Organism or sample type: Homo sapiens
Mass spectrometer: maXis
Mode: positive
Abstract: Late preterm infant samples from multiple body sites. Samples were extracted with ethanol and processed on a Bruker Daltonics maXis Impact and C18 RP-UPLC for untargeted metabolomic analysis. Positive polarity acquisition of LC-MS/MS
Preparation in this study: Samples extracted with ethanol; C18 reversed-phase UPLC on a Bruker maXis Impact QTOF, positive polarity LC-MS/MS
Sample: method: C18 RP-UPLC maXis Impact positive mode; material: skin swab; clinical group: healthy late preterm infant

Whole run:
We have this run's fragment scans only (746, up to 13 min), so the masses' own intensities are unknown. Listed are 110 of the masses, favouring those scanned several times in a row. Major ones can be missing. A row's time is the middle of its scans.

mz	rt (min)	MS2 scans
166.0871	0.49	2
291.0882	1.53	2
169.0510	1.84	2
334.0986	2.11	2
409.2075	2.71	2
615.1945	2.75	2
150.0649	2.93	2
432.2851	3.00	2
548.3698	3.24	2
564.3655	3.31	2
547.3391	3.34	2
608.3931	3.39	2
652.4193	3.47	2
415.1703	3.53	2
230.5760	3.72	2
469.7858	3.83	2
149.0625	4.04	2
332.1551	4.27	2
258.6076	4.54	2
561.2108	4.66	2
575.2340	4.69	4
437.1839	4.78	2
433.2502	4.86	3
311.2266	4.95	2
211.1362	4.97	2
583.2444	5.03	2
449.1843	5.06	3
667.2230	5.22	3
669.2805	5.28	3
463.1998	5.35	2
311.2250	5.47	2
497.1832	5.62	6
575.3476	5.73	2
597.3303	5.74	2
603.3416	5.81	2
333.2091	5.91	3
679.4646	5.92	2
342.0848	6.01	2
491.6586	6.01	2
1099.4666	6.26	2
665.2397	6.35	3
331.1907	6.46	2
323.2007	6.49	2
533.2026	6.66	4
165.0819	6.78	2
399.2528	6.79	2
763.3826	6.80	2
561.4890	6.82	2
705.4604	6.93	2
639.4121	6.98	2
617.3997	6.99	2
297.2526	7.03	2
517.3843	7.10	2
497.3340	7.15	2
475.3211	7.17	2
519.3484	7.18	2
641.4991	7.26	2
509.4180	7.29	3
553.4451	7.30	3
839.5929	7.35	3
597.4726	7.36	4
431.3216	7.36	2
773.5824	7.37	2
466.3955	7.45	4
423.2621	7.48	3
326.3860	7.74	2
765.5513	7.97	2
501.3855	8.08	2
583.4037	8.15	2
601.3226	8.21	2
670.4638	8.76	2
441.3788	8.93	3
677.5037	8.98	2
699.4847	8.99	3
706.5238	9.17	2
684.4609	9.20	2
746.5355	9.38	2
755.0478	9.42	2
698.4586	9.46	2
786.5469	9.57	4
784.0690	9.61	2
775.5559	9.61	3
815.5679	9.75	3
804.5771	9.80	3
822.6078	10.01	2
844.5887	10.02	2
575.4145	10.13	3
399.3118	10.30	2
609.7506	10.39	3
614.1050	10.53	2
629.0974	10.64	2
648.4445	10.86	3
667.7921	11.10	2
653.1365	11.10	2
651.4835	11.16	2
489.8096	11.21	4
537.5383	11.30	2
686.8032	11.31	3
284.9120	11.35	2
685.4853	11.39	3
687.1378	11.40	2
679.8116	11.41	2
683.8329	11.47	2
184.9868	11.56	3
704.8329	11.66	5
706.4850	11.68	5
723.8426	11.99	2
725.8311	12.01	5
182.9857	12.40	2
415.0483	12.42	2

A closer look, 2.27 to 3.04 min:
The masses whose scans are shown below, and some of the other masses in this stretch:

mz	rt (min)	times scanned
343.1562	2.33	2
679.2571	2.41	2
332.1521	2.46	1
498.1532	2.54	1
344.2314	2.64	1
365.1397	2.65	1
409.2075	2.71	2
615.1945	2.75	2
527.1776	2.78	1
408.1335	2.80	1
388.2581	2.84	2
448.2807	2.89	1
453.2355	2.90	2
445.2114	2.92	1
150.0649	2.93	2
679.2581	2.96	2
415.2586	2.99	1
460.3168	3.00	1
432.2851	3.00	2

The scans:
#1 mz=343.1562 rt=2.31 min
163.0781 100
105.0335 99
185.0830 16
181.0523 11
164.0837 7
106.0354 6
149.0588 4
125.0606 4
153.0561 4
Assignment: The ion is C20H23O5+. (p = 0.98).
Annotated peaks:
185.0830 C9H13O4+ loss of C11H10O
149.0588 C9H9O2+ loss of C11H14O3
105.0335 C7H5O+

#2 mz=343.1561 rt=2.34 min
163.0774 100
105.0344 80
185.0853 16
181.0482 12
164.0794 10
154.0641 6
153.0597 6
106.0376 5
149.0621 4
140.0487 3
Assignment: [M+H]+ of C20H22O5; probably Di(propylene glycol) dibenzoate, CC(COCC(C)OC(=O)c1ccccc1)OC(=O)c1ccccc1 or a near isomer. (p = 0.74).
Annotated peaks:
181.0482 C9H9O4+ loss of C11H14O
163.0774 C10H11O2+ loss of C10H12O3
105.0344 C7H5O+
Structure candidates for C20H22O5 [M+H]+, most likely first:
Di(propylene glycol) dibenzoate, CC(COCC(C)OC(=O)c1ccccc1)OC(=O)c1ccccc1 (0.41)
2-(2-benzoyloxypropoxy)propyl benzoate, CC(COC(=O)c1ccccc1)OCC(C)OC(=O)c1ccccc1 (0.19)
3-(3-benzoyloxypropoxy)propyl benzoate, O=C(OCCCOCCCOC(=O)c1ccccc1)c1ccccc1 (0.09)
2-(1-benzoyloxypropan-2-yloxy)propyl benzoate, CC(COC(=O)c1ccccc1)OC(C)COC(=O)c1ccccc1 (0.07)
something else (0.24)

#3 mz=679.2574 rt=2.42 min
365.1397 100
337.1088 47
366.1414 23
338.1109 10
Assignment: Candidate ion formulas, none certain: C40H39O10+ 0.14. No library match.

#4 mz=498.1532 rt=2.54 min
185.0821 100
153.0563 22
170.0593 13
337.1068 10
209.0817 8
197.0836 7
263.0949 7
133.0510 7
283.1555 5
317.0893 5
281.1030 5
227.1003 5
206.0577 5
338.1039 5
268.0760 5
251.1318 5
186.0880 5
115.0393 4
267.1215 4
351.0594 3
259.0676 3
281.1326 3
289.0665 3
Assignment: The ion is C19H29N3NaO9S+. This ion alone may not settle the call. (p = 0.94).
Annotated peaks:
251.1318 C11H23O4S+
227.1003 C8H16N2NaO4+
209.0817 C11H13O4+
197.0836 C7H17O4S+
185.0821 C9H13O4+
153.0563 C8H9O3+
133.0510 C5H9O4+
115.0393 C5H7O3+

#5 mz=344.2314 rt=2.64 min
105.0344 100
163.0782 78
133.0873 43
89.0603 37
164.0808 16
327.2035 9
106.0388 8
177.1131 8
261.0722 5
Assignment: [M+NH4]+ of C14H30O8, probably heptaethylene glycol, OCCOCCOCCOCCOCCOCCOCCO. (p = 0.89).
Annotated peaks:
327.2035 C14H31O8+ loss of NH3
177.1131 C8H17O4+ (piece *CCOCCOCCOCCO)
133.0873 C6H13O3+ (piece *CCOCCOCCO)
105.0344 C7H5O+
89.0603 C4H9O2+ (piece *CCOCCO)
Structure candidates for C14H30O8 [M+NH4]+, most likely first:
heptaethylene glycol, OCCOCCOCCOCCOCCOCCOCCO (0.89)
something else (0.11)

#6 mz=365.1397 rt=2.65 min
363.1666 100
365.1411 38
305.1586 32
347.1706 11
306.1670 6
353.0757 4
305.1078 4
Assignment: Tentative composition C20H22NaO5+. This ion alone may not settle the call. Much of the strong signal is not assigned to this ion.

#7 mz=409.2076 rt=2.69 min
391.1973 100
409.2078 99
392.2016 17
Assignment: Precursor loses H2O to 391.1973. Candidate ion formulas, none certain: C23H26FN4O2+ 0.46. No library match.

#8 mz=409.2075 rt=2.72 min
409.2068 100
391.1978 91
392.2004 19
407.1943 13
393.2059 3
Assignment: Precursor loses H2O to 391.1978. Candidate ion formulas, none certain: C18H33O10+ 0.87; C22H33O5S+ 0.10. The first would be C18H32O10 as [M+H]+. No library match.

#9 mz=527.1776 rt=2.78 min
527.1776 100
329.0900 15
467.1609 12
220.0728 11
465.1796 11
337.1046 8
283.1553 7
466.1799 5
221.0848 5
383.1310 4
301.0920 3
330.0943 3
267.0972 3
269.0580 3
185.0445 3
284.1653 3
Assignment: Ion C22H32NaO13+, likely [M+Na]+ of C22H32O13; structure open. (p = 0.94).
Annotated peaks:
527.1776 precursor
467.1609 C22H27O11+
337.1046 C20H17O5+
329.0900 C14H17O9+ loss of C8H15NaO4
267.0972 C15H16NaO3+
Structure candidates for C22H32O13 [M+Na]+, most likely first:
COc1cc(CCO)cc(OC)c1OC1OC(COC(=O)CC(C)(O)CC(=O)O)C(O)C(O)C1O (in silico) (0.10)
COc1cc(CC(O)CO)ccc1OC1OC(COC(=O)CC(C)(O)CC(=O)O)C(O)C(O)C1O (in silico) (0.04)
something else (0.86)

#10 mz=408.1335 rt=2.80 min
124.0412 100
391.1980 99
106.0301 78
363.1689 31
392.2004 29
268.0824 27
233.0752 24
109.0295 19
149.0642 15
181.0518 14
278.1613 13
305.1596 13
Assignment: Tentative composition C19H22NO9+. This scan alone may not settle the call. (p = 0.68).
Annotated peaks:
268.0824 C12H14NO6+ loss of C7H8O3
124.0412 C6H6NO2+
109.0295 C6H5O2+
106.0301 C6H4NO+

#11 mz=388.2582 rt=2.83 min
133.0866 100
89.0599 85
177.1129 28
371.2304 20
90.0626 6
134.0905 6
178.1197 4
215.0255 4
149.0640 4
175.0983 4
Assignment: [M+NH4]+ of C16H34O9, probably Octaethylene glycol, OCCOCCOCCOCCOCCOCCOCCOCCO. (p = 0.89).
Annotated peaks:
371.2304 C16H35O9+ loss of NH3
177.1129 C8H17O4+ (piece *CCOCCOCCOCCO)
133.0866 C6H13O3+ (piece *CCOCCOCCO)
89.0599 C4H9O2+ (piece *CCOCCO)
Structure candidates for C16H34O9 [M+NH4]+, most likely first:
Octaethylene glycol, OCCOCCOCCOCCOCCOCCOCCOCCO (0.89)
something else (0.11)

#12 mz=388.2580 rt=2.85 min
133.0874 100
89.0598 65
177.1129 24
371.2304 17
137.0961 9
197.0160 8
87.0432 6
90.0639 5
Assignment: [M+NH4]+ of C16H34O9, probably Octaethylene glycol, OCCOCCOCCOCCOCCOCCOCCOCCO. (p = 0.89).
Annotated peaks:
371.2304 C16H35O9+ loss of NH3
177.1129 C8H17O4+ (piece *CCOCCOCCOCCO)
137.0961 C9H13O+
133.0874 C6H13O3+ (piece *CCOCCOCCO)
89.0598 C4H9O2+ (piece *CCOCCO)
87.0432 C4H7O2+
Structure candidates for C16H34O9 [M+NH4]+, most likely first:
Octaethylene glycol, OCCOCCOCCOCCOCCOCCOCCOCCO (0.89)
something else (0.11)

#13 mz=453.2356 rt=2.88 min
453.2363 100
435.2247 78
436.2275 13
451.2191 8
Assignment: Ion C19H34N4NaO7+, likely [M+Na]+ of C19H34N4O7; structure open. This ion alone may not settle the call. (p = 0.80).
Annotated peaks:
453.2363 precursor
435.2247 C19H32N4NaO6+ loss of H2O

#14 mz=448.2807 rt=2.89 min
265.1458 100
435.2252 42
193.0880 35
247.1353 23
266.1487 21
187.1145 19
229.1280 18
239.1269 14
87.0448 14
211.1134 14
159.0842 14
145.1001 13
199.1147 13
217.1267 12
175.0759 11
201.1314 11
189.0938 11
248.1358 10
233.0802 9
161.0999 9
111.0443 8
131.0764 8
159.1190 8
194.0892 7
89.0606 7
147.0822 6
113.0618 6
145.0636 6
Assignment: Comes out with scan 13, and the two masses fit one molecule, C19H34N4O7, as [M+Na]+ there and [M+NH4]+ here. That would make the ion C19H38N5O7+.

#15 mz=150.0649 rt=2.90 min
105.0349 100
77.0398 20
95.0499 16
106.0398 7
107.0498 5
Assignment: Tentative composition C7H8N3O+. This scan alone may not settle the call.

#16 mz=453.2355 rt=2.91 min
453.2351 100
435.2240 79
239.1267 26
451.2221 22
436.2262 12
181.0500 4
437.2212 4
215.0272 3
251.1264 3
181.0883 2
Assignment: Ion C19H34N4NaO7+, likely [M+Na]+ of C19H34N4O7; structure open. This ion alone may not settle the call. (p = 0.78).
Annotated peaks:
453.2351 precursor
435.2240 C19H32N4NaO6+ loss of H2O

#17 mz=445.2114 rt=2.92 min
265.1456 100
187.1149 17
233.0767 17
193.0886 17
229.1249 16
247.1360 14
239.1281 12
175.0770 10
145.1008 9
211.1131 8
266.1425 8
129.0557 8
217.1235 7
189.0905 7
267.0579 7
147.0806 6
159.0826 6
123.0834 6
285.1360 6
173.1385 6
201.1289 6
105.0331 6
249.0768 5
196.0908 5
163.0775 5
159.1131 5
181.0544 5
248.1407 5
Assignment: Tentatively dihydrophaseic acid 4-O-glucoside, CC(C=CC1(O)C2(C)COC1(C)CC(OC1OC(CO)C(O)C(O)C1O)C2)=CC(=O)O or a related isomer (C21H32O10, [M+H]+). (p = 0.67). Class: Prenol lipids.
Annotated peaks:
285.1360 C14H21O6+ loss of C7H12O4
265.1456 C15H21O4+ loss of C6H12O6
247.1360 C15H19O3+ loss of C6H14O7
239.1281 C13H19O4+
229.1249 C15H17O2+
217.1235 C14H17O2+
211.1131 C15H15O+
201.1289 C14H17O+
193.0886 C11H13O3+
189.0905 C12H13O2+
175.0770 C11H11O2+
163.0775 C10H11O2+
159.0826 C11H11O+
147.0806 C10H11O+
145.1008 C11H13+
129.0557 C6H9O3+
105.0331 C7H5O+

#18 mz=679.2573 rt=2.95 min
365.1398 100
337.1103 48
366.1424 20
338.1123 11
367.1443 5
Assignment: Candidate ion formulas, none certain: C31H44NaO15+ 0.12; C28H43N2O17+ 0.09. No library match.

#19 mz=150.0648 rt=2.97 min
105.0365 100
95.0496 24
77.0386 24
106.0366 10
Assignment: Tentative composition C7H8N3O+. This scan alone may not settle the call. Much of the strong signal is not assigned to this ion.

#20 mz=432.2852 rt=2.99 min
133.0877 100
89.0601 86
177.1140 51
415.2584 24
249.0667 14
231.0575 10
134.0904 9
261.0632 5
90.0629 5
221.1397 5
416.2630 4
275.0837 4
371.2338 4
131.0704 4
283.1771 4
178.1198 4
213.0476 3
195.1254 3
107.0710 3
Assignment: [M+NH4]+ of C18H38O10, probably Nonaethylene glycol, OCCOCCOCCOCCOCCOCCOCCOCCOCCO. (p = 0.85).
Annotated peaks:
415.2584 C18H39O10+ loss of NH3
221.1397 C10H21O5+ (piece *CCOCCOCCOCCOCCO)
177.1140 C8H17O4+ (piece *CCOCCOCCOCCO)
133.0877 C6H13O3+ (piece *CCOCCOCCO)
89.0601 C4H9O2+ (piece *CCOCCO)
Structure candidates for C18H38O10 [M+NH4]+, most likely first:
Nonaethylene glycol, OCCOCCOCCOCCOCCOCCOCCOCCOCCO (0.85)
something else (0.15)

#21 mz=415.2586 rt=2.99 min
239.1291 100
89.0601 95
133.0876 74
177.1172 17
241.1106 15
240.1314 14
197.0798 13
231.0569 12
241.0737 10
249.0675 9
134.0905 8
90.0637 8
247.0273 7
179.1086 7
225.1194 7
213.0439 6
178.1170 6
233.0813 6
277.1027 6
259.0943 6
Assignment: Comes out with scan 20, and the two masses fit one molecule, C18H38O10, as [M+NH4]+ there and [M+H]+ here. That would make the ion C18H39O10+.
Annotated peaks:
197.0798 C10H13O4+
179.1086 C11H15O2+
133.0876 C6H13O3+
89.0601 C4H9O2+

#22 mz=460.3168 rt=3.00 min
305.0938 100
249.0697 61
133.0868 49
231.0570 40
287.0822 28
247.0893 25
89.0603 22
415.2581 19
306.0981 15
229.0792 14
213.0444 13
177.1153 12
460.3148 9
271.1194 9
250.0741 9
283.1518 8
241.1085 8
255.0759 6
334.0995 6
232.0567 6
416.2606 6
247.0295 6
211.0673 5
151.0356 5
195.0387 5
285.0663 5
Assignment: Tentative composition C20H46NO10+. This scan alone may not settle the call.

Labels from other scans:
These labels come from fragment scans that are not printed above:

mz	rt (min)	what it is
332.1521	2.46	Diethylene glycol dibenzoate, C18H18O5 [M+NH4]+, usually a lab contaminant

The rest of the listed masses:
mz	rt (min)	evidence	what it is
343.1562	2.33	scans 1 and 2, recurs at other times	likely Di(propylene glycol) dibenzoate or an isomer, C20H22O5 [M+H]+, usually a lab contaminant (perhaps background, or a peak's tail)
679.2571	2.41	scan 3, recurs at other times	not assigned (perhaps background, or a peak's tail)
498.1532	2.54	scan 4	probably C19H29N3NaO9S+
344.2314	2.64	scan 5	likely heptaethylene glycol, C14H30O8 [M+NH4]+, usually a lab contaminant
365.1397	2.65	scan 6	tentatively C20H22NaO5+ (the spectrum may be mixed)
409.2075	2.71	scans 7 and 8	not assigned
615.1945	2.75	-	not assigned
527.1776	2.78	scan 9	probably C22H32O13 [M+Na]+
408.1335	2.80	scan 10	tentatively C19H22NO9+
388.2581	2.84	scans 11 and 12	likely Octaethylene glycol, C16H34O9 [M+NH4]+, usually a lab contaminant
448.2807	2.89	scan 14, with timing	probably [M+NH4]+ of the molecule that gives 453.2355 (C19H34N4O7)
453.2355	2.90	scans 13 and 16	probably C19H34N4O7 [M+Na]+
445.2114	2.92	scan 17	tentatively dihydrophaseic acid 4-O-glucoside or an isomer, C21H32O10 [M+H]+
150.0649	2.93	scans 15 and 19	tentatively C7H8N3O+
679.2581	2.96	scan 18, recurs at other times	not assigned (perhaps background, or a peak's tail)
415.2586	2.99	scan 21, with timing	probably [M+H]+ of the molecule that gives 432.2851 (likely Nonaethylene glycol), usually a lab contaminant
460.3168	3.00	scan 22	tentatively C20H46NO10+
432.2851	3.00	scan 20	likely Nonaethylene glycol, C18H38O10 [M+NH4]+, usually a lab contaminant

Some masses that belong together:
- At 2.90 min, 2 masses probably come from one molecule, C19H34N4O7: 453.2355 [M+Na]+ and 448.2807 [M+NH4]+.
- At 3.00 min, 2 masses probably come from one molecule, likely Nonaethylene glycol (C18H38O10), usually a lab contaminant: 432.2851 [M+NH4]+ and 415.2586 [M+H]+.